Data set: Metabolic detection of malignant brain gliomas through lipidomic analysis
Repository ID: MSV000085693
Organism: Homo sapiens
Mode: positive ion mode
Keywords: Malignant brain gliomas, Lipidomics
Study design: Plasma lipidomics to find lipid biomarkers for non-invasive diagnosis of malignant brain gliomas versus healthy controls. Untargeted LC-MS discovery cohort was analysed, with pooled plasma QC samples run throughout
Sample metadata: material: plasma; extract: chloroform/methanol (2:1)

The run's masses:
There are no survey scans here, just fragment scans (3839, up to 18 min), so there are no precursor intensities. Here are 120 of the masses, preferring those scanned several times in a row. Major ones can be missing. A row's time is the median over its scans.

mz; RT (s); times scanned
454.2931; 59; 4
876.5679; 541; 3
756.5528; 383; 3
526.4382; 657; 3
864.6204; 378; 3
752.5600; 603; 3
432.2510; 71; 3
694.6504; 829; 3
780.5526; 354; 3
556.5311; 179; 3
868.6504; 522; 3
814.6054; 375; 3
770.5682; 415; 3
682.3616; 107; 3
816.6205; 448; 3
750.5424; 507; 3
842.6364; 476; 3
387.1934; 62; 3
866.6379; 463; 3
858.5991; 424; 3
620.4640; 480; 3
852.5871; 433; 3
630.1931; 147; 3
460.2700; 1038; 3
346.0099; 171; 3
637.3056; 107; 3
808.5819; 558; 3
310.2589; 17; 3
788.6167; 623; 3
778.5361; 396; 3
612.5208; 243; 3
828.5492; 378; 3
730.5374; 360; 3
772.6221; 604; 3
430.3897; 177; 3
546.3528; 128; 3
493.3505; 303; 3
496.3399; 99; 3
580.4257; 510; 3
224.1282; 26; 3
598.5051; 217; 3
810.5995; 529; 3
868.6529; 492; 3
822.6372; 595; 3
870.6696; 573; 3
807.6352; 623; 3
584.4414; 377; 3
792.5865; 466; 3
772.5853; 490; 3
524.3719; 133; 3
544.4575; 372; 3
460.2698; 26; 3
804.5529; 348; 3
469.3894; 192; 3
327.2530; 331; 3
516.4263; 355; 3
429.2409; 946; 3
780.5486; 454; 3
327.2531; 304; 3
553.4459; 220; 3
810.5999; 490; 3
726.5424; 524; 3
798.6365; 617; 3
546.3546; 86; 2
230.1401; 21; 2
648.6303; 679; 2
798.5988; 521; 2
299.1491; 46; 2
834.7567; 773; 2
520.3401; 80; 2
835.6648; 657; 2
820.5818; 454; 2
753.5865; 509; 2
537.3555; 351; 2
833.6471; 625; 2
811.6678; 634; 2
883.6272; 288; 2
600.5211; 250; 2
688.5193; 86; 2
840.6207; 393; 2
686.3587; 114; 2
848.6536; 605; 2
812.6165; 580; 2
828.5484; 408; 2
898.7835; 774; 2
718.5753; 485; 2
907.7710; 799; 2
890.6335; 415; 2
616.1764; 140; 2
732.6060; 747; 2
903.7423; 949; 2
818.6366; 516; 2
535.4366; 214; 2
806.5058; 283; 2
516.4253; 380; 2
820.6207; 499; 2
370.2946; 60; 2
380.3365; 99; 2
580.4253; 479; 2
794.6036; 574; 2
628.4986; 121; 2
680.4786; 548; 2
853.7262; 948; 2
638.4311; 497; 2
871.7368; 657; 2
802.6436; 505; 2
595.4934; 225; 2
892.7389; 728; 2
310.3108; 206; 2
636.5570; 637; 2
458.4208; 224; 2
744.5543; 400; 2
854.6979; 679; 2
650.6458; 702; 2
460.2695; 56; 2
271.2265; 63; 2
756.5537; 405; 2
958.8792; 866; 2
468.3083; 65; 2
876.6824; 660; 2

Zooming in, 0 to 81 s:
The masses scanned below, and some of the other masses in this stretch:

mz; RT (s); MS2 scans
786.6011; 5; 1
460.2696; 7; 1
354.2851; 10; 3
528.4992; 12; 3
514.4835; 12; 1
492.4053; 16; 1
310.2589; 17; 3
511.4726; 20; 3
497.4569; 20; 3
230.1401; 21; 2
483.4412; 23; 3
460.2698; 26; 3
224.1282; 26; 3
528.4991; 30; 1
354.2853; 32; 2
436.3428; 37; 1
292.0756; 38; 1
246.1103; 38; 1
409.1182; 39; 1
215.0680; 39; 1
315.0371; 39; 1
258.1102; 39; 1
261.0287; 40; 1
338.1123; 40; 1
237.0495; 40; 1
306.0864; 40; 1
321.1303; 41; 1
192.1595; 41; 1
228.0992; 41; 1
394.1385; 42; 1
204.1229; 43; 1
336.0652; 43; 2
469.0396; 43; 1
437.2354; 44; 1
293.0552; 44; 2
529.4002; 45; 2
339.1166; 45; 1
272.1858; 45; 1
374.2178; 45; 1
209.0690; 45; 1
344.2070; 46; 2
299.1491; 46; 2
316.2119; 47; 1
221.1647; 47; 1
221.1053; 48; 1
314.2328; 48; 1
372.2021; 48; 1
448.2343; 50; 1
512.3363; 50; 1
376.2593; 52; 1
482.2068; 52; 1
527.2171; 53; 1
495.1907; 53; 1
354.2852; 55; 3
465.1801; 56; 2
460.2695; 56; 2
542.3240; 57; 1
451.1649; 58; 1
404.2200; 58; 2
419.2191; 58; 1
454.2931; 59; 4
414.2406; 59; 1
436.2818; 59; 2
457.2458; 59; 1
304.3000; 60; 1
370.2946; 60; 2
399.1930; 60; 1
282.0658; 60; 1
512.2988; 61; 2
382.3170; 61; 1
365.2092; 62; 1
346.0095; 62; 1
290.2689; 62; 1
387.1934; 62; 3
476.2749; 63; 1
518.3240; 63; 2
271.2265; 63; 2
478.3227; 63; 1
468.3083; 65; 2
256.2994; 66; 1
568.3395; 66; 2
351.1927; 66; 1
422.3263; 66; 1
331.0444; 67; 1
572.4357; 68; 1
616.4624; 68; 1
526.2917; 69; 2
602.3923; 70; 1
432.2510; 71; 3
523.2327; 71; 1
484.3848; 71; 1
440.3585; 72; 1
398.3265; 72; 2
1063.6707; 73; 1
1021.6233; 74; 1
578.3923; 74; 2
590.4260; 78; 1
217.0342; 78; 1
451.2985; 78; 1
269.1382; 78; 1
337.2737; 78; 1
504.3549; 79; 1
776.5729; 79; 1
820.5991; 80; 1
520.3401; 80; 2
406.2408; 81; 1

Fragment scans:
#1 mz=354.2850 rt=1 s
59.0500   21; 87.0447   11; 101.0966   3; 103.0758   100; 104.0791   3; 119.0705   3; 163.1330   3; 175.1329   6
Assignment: Fragments: 175.1329 C9H19O3+, 103.0758 C5H11O2+, 87.0447 C4H7O2+, 59.0500 C3H7O+. Ion C17H40NO6+, likely [M+NH4]+ of C17H36O6; structure open. Class: Organooxygen compounds.
Candidates for C17H36O6 [M+NH4]+, with the chance of each:
- CCCCOCCOCCOCOCCOCCOCCCC 0.42
- none of these 0.58

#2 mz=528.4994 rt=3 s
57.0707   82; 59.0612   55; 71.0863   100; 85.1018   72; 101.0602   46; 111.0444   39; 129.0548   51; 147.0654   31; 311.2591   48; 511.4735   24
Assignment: Precursor loses NH3 to 511.4735. Ion C32H66NO4+, likely [M+NH4]+ of C32H62O4; structure open. Class: Fatty Acyls.
Candidates for C32H62O4 [M+NH4]+, with the chance of each:
- bis(11-methyldodecyl) hexanedioate, CC(C)CCCCCCCCCCOC(=O)CCCCC(=O)OCCCCCCCCCCC(C)C 0.16
- ditridecyl hexanedioate, CCCCCCCCCCCCCOC(=O)CCCCC(=O)OCCCCCCCCCCCCC 0.12
- none of these 0.72

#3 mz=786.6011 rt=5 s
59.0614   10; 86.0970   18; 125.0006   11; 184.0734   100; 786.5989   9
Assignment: Assigned product ions: 184.0734 C5H15NO4P+, 125.0006 C2H6O4P+, 86.0970 C5H12N+. Lipid: PC 36:2 (C44H84NO8P, [M+H]+). Sum composition; the individual chains are not resolved.

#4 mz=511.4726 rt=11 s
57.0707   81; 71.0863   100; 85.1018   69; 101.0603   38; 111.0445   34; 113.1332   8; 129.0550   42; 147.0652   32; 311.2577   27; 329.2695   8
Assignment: Ion formula C32H63O4+; adduct and structure open.

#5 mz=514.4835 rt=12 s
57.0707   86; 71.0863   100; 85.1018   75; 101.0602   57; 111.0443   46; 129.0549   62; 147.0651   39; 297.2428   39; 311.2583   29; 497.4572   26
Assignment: Ion formula C31H64NO4+; adduct and structure open. Class: Fatty Acyls.

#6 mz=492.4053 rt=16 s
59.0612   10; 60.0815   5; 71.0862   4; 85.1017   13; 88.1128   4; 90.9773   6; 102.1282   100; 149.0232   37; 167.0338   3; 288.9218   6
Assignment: Ion formula C30H54NO4+; adduct and structure open.

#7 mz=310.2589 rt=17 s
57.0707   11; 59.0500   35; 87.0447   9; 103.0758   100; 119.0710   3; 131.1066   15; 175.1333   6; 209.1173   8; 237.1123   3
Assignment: Ion C15H36NO5+, likely [M+NH4]+ of C15H32O5; structure open. Class: Organooxygen compounds.
Candidates for C15H32O5 [M+NH4]+, with the chance of each:
- CCCCOCCOCCOCOCCOCCCC (in silico) 0.19
- none of these 0.81

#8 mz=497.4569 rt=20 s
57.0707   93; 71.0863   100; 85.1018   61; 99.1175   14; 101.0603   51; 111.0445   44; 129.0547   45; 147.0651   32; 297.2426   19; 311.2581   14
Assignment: Ion formula C31H61O4+; adduct and structure open. Class: Fatty Acyls.

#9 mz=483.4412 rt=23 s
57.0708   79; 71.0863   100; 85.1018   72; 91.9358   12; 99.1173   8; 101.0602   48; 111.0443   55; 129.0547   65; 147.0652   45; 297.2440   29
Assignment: Ion C30H59O4+, likely [M+H]+ of C30H58O4; structure open. Class: Fatty Acyls.
Candidates for C30H58O4 [M+H]+, with the chance of each:
- bis(10-methylundecyl) hexanedioate, CC(C)CCCCCCCCCOC(=O)CCCCC(=O)OCCCCCCCCCC(C)C 0.24
- didodecyl hexanedioate, CCCCCCCCCCCCOC(=O)CCCCC(=O)OCCCCCCCCCCCC 0.09
- bis(2-ethyldecyl) hexanedioate, CCCCCCCCC(CC)COC(=O)CCCCC(=O)OCC(CC)CCCCCCCC 0.05
- bis(2-butyloctyl) hexanedioate, CCCCCCC(CCCC)COC(=O)CCCCC(=O)OCC(CCCC)CCCCCC 0.04
- none of these 0.58

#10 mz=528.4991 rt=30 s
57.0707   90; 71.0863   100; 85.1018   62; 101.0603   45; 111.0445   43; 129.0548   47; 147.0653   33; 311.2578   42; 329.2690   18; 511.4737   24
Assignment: Fragment formulas: 71.0863 C5H11+, 57.0707 C4H9+. Ion C32H66NO4+, likely [M+NH4]+ of C32H62O4; structure open. Class: Fatty Acyls.
Candidates for C32H62O4 [M+NH4]+, with the chance of each:
- bis(11-methyldodecyl) hexanedioate, CC(C)CCCCCCCCCCOC(=O)CCCCC(=O)OCCCCCCCCCCC(C)C 0.23
- ditridecyl hexanedioate, CCCCCCCCCCCCCOC(=O)CCCCC(=O)OCCCCCCCCCCCCC 0.06
- bis(3-butylnonyl) hexanedioate, CCCCCCC(CCCC)CCOC(=O)CCCCC(=O)OCCC(CCCC)CCCCCC 0.05
- none of these 0.66

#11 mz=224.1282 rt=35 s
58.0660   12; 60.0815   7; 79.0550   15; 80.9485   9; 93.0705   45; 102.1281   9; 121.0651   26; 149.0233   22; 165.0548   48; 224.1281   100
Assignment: Ion formula C12H18NO3+; adduct and structure open.
Candidates for C12H18NO3 [M]+, with the chance of each:
- tyrosine betaine, C[N+](C)(C)C(Cc1ccc(O)cc1)C(=O)O 0.10
- C[N+](C)(C)CC(OC(=O)O)c1ccccc1 (in silico) 0.05
- none of these 0.85

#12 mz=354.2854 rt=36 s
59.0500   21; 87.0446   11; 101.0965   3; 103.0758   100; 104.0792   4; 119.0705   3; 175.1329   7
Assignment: Ion C17H40NO6+, likely [M+NH4]+ of C17H36O6; structure open. Class: Organooxygen compounds.
Candidates for C17H36O6 [M+NH4]+, with the chance of each:
- CCCCOCCOCCOCOCCOCCOCCCC 0.42
- none of these 0.58

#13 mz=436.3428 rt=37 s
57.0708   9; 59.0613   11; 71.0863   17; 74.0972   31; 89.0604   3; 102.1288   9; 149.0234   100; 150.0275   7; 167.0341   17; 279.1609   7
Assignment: Ion formula C26H46NO4+; adduct and structure open. Class: Benzene and substituted derivatives.

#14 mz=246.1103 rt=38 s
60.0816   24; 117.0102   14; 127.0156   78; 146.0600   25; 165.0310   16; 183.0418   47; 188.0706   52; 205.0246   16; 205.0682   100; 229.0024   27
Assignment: Ion formula probably C9H16N3O5+. Another ion of the same compound would help confirm this. Some main peaks are unassigned, so the spectrum may be mixed.

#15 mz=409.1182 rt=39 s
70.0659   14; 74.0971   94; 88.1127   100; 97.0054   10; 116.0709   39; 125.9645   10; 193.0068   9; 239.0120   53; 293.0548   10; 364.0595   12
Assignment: By mass alone: 116.0709 C5H10NO2+, 88.1127 C5H14N+, 74.0971 C4H12N+, 70.0659 C4H8N+. Formula candidates: C17H21N4O6S+ 0.19.

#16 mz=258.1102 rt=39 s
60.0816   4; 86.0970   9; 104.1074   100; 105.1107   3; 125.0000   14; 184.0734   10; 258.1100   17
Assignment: [M]+, C8H21NO6P, C[N+](C)(C)CCOP(=O)(O)OCC(O)CO, Glycero-3-phosphocholine [level 2]

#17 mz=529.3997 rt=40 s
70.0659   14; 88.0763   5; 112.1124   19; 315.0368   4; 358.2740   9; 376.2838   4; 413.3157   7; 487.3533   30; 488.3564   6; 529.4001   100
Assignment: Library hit: Rocuronium; C32H53N2O4; [M]+; CC12CCC3C(CCC4CC(O)C(N5CCOCC5)CC43C)C1CC([N+]1(CC=C)CCCC1)C2OC(C)=O. Compound class: Lipids and lipid-like molecules / Steroids and steroid derivatives.

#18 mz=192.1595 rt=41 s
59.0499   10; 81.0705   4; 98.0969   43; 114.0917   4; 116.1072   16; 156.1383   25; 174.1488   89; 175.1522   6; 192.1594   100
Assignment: Peaks explained: 174.1488 C9H20NO2+, 156.1383 C9H18NO+, 98.0969 C6H12N+. Triisopropanolamine, C9H21NO3, [M+H]+, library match (level 2). SMILES CC(O)CN(CC(C)O)CC(C)O

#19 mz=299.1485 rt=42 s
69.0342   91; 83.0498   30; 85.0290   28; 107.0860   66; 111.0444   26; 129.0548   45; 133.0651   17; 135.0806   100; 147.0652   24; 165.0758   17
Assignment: Ion C15H23O6+, likely [M+H]+ of C15H22O6; structure open.
Candidates for C15H22O6 [M+H]+, with the chance of each:
- Cc1ccc(C2OCC(O)C(C(O)C(O)CO)O2)cc1C 0.14
- Cc1ccc(C2OC(CO)C(O)C(C(O)CO)O2)cc1C 0.11
- Cc1ccc(C2OCC(O)C(C(O)C(O)CO)O2)c(C)c1 0.05
- none of these 0.70

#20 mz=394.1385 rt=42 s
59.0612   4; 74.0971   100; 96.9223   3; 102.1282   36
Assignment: By mass alone: 102.1282 C6H16N+, 74.0971 C4H12N+. Formula candidates: C19H19F3N3O3+ 0.19; C21H20N3O5+ 0.08.

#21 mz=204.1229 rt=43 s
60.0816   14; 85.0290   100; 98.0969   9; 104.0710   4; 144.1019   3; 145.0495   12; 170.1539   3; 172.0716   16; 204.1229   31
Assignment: Diagnostic: 85.0290 acylcarnitine marker, 60.0816 protonated trimethylamine. Level 3: C9H18NO4 | [M]+ | Acetylcarnitine or isomer | CC(=O)OC(CC(=O)O)C[N+](C)(C)C. Compound class: Lipids and lipid-like molecules / Fatty Acyls.

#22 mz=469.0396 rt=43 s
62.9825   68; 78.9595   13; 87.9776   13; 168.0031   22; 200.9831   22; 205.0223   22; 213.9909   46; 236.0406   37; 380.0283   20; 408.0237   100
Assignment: No annotation.

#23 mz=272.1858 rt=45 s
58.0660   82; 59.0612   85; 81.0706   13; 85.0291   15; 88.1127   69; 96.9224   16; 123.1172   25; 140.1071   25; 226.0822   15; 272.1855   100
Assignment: Fragments: 140.1071 C8H14NO+, 88.1127 C5H14N+, 58.0660 C3H8N+. Ion C14H26NO4+, likely [M+H]+ of C14H25NO4; structure open.
Candidates for C14H25NO4 [M+H]+, with the chance of each:
- CC1(C)CC(OC(=O)CCCC(=O)O)CC(C)(C)N1 0.28
- COC(=O)CCC(=O)OC1CC(C)(C)NC(C)(C)C1 0.21
- none of these 0.51

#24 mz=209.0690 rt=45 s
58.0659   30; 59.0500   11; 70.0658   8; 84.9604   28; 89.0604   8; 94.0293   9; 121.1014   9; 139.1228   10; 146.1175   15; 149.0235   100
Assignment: By mass alone: 89.0604 C4H9O2+, 70.0658 C4H8N+, 59.0500 C3H7O+, 58.0659 C3H8N+.

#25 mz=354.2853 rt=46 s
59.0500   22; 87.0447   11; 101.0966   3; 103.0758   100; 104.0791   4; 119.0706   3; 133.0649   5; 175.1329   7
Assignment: Peaks explained: 103.0758 C5H11O2+, 87.0447 C4H7O2+, 59.0500 C3H7O+. Ion C17H40NO6+, likely [M+NH4]+ of C17H36O6; structure open. Class: Organooxygen compounds.
Candidates for C17H36O6 [M+NH4]+, with the chance of each:
- CCCCOCCOCCOCOCCOCCOCCCC 0.42
- none of these 0.58

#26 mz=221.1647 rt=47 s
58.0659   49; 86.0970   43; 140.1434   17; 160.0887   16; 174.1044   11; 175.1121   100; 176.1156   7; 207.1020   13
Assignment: [M+H]+ of C13H20N2O; best candidate, uncertain: prilocaine, CCCNC(C)C(=O)Nc1ccccc1C. Class: Carboxylic acids and derivatives.
Candidates for C13H20N2O [M+H]+, with the chance of each:
- prilocaine, CCCNC(C)C(=O)Nc1ccccc1C 0.64
- 2-(diethylamino)-N-(2-methylphenyl)acetamide, CCN(CC)CC(=O)Nc1ccccc1C 0.06
- 2-(ethylamino)-2-methyl-N-(2-methylphenyl)propanamide, CCNC(C)(C)C(=O)Nc1ccccc1C 0.04
- none of these 0.26

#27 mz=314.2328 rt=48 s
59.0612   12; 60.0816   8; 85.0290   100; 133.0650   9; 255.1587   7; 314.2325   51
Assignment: Assigned product ions: 133.0650 C9H9O+, 85.0290 C4H5O2+. Level 3: CAR 10:1 | C17H31NO4 | [M+H]+. Double-bond position and branching are not determined.

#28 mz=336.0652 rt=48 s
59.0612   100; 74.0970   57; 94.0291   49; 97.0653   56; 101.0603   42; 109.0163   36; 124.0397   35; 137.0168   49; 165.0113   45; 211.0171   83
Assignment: Ion formula probably C14H14N3O5S+.

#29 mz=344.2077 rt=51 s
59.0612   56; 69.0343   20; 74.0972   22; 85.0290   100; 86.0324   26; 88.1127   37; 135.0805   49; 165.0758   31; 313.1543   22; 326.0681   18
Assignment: Fragments: 165.0758 C6H13O5+, 135.0805 C9H11O+, 88.1127 C5H14N+, 85.0290 C4H5O2+, 74.0972 C4H12N+, 69.0343 C4H5O+. acylcarnitine; CAR 10:2;O2; C17H29NO6; [M+H]+. The places of the oxygens and of any double bond are not determined.

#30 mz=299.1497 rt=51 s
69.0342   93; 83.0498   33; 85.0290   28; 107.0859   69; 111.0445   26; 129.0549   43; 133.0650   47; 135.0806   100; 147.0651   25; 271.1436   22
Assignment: Assigned ions: 135.0806 C9H11O+, 69.0342 C4H5O+. Ion C15H23O6+, likely [M+H]+ of C15H22O6; structure open.
Candidates for C15H22O6 [M+H]+, with the chance of each:
- Cc1ccc(C2OCC(O)C(C(O)C(O)CO)O2)cc1C 0.14
- Cc1ccc(C2OC(CO)C(O)C(C(O)CO)O2)cc1C 0.11
- Cc1ccc(C2OCC(O)C(C(O)C(O)CO)O2)c(C)c1 0.05
- none of these 0.70

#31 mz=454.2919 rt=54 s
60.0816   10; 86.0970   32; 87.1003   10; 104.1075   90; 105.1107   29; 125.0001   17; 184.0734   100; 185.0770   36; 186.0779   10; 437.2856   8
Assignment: lysophosphatidylcholine; LPC 13:0; C21H44NO7P; [M+H]+.

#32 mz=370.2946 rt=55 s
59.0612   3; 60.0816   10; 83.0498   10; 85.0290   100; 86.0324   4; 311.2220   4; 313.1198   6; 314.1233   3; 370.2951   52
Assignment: Peaks explained: 85.0290 C4H5O2+, 83.0498 C5H7O+. Fragments are those of a acylcarnitine. Mass fits CAR 14:1, C21H39NO4, as [M+H]+. Double-bond position and branching are not determined.

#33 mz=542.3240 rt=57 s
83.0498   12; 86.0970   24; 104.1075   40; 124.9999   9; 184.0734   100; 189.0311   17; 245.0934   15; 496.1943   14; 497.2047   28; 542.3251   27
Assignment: LPC 20:5, C28H48NO7P, [M+H]+; lysophosphatidylcholine by its class-specific fragments.

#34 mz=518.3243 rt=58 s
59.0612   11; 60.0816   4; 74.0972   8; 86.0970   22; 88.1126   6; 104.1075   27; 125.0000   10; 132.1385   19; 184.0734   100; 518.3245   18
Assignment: Fragments: 184.0734 C5H15NO4P+, 104.1075 C5H14NO+. Level 3: LPC 18:3 | C26H48NO7P | [M+H]+.

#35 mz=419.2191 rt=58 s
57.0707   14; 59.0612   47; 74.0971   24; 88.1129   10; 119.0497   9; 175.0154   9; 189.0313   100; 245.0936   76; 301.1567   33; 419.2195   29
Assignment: By mass alone: 88.1129 C5H14N+, 74.0971 C4H12N+, 59.0612 C2H7N2+, 57.0707 C4H9+. Formula candidates: C22H31N2O6+ 0.16.

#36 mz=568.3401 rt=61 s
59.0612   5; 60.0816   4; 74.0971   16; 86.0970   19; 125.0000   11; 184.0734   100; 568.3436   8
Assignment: Assigned product ions: 184.0734 C5H15NO4P+, 125.0000 C2H6O4P+, 86.0970 C5H12N+, 74.0971 C4H12N+. lysophosphatidylcholine; LPC 22:6; C30H50NO7P; [M+H]+.

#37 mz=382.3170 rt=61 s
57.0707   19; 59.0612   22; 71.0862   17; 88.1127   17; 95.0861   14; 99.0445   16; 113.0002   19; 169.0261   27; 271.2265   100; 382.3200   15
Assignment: By mass alone: 95.0861 C7H11+, 88.1127 C5H14N+, 71.0862 C5H11+, 59.0612 C2H7N2+, 57.0707 C4H9+.

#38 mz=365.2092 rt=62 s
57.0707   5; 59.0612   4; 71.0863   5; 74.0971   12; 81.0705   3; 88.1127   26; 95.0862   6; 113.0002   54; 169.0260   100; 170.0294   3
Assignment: By mass alone: 95.0862 C7H11+, 88.1127 C5H14N+, 74.0971 C4H12N+.

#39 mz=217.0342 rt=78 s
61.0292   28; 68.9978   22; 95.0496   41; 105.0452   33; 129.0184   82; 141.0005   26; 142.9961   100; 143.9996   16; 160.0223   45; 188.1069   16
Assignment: Ion formula probably C8H9O7+. The call may need more than this one scan.

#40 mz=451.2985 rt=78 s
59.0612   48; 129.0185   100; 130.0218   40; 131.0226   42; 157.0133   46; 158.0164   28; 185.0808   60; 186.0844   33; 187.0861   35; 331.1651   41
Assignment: By mass alone: 59.0612 C2H7N2+.

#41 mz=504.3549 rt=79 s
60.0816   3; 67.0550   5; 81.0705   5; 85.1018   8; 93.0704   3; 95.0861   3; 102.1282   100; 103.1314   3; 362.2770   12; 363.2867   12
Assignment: By mass alone: 102.1282 C6H16N+, 85.1018 C6H13+.

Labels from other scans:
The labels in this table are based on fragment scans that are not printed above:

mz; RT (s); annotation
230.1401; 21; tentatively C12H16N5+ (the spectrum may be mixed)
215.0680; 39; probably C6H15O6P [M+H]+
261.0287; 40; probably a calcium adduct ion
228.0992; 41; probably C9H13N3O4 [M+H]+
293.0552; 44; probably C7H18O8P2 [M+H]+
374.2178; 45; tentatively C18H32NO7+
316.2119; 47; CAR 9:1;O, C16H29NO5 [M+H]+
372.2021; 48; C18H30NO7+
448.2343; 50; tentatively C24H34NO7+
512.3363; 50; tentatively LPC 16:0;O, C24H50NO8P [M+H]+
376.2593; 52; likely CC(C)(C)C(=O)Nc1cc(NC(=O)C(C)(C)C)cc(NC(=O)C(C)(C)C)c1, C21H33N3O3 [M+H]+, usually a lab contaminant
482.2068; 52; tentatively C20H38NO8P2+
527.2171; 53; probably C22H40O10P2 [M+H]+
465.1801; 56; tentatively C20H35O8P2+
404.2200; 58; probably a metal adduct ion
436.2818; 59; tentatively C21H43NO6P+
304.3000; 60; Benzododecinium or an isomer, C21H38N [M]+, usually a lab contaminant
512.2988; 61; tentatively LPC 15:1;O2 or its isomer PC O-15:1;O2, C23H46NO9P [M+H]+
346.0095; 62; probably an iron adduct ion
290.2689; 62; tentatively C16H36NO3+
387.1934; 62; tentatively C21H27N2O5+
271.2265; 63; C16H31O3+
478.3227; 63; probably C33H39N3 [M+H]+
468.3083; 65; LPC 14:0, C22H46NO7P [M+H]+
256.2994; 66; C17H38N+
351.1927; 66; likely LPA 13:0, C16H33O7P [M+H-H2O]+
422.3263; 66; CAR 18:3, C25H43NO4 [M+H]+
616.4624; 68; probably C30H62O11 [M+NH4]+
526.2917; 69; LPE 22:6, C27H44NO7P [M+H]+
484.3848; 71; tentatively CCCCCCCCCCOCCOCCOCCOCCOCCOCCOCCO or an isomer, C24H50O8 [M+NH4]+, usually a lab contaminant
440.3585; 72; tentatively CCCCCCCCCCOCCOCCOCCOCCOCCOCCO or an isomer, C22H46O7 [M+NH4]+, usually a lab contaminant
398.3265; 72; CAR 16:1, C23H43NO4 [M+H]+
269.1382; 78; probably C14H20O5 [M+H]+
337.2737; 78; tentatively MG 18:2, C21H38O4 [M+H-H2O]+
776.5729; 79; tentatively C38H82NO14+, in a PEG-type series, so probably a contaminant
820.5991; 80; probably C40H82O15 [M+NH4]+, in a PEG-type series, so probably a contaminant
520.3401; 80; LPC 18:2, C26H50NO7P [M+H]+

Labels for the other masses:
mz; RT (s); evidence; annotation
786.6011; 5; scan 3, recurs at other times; PC 36:2, C44H84NO8P [M+H]+ (perhaps background, or a peak's tail)
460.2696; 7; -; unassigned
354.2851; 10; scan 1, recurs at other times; probably C17H36O6 [M+NH4]+ (perhaps background, or a peak's tail)
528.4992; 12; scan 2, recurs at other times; probably C32H62O4 [M+NH4]+ (perhaps background, or a peak's tail)
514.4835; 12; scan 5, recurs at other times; C31H64NO4+ (perhaps background, or a peak's tail)
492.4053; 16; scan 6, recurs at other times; C30H54NO4+ (perhaps background, or a peak's tail)
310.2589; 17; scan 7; probably C15H32O5 [M+NH4]+
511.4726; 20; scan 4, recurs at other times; C32H63O4+ (perhaps background, or a peak's tail)
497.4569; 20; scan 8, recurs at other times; C31H61O4+ (perhaps background, or a peak's tail)
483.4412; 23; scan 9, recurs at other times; probably C30H58O4 [M+H]+ (perhaps background, or a peak's tail)
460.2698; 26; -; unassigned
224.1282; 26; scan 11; C12H18NO3+
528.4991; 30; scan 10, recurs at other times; probably C32H62O4 [M+NH4]+ (perhaps background, or a peak's tail)
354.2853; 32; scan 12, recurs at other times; probably C17H36O6 [M+NH4]+ (perhaps background, or a peak's tail)
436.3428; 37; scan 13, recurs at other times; C26H46NO4+ (perhaps background, or a peak's tail)
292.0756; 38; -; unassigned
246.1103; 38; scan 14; tentatively C9H16N3O5+ (the spectrum may be mixed)
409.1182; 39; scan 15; unassigned
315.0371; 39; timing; probably [M+Na]+ of the molecule that gives 293.0552 (C7H18O8P2)
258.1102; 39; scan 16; putatively Glycero-3-phosphocholine, C8H21NO6P [M]+
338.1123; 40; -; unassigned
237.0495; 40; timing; probably [M+Na]+ of the molecule that gives 215.0680 (C6H15O6P)
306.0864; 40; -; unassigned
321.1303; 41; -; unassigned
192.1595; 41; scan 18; putatively Triisopropanolamine, C9H21NO3 [M+H]+, usually a lab contaminant
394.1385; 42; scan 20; unassigned
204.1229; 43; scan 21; tentatively Acetylcarnitine or an isomer, C9H18NO4 [M]+
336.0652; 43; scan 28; tentatively C14H14N3O5S+
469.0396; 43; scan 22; unassigned
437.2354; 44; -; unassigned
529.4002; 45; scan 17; putatively Rocuronium, C32H53N2O4 [M]+
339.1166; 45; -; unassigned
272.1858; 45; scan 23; probably C14H25NO4 [M+H]+
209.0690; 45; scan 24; unassigned
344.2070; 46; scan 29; CAR 10:2;O2, C17H29NO6 [M+H]+
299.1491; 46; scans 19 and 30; probably C15H22O6 [M+H]+
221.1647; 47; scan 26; tentatively prilocaine, C13H20N2O [M+H]+
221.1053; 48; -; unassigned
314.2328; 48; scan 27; CAR 10:1, C17H31NO4 [M+H]+
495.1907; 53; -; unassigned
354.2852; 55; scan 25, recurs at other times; probably C17H36O6 [M+NH4]+ (perhaps background, or a peak's tail)
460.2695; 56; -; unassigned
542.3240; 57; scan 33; LPC 20:5, C28H48NO7P [M+H]+
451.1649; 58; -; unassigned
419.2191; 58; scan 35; unassigned
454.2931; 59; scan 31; LPC 13:0, C21H44NO7P [M+H]+
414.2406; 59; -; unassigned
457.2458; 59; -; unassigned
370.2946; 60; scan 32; CAR 14:1, C21H39NO4 [M+H]+
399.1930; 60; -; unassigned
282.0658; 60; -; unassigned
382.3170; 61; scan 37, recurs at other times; unassigned (perhaps background, or a peak's tail)
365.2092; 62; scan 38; unassigned
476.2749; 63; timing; probably [M+Na]+ of the molecule that gives 454.2931 (LPC 13:0)
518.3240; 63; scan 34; LPC 18:3, C26H48NO7P [M+H]+
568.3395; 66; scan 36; LPC 22:6, C30H50NO7P [M+H]+
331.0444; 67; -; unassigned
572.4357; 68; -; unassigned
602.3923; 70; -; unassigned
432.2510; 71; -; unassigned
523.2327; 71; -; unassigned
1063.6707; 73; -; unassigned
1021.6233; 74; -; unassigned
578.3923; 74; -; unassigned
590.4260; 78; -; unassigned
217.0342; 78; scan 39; tentatively C8H9O7+
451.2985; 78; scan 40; unassigned
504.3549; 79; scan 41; unassigned
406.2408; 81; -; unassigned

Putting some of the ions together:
- At 39 s, 2 masses probably come from one molecule, C6H15O6P: 215.0680 [M+H]+ and 237.0495 [M+Na]+.
- At 44 s, 2 masses probably come from one molecule, C7H18O8P2: 293.0552 [M+H]+ and 315.0371 [M+Na]+.
- At 59 s, 2 masses probably come from one molecule, LPC 13:0 (C21H44NO7P): 454.2931 [M+H]+ and 476.2749 [M+Na]+.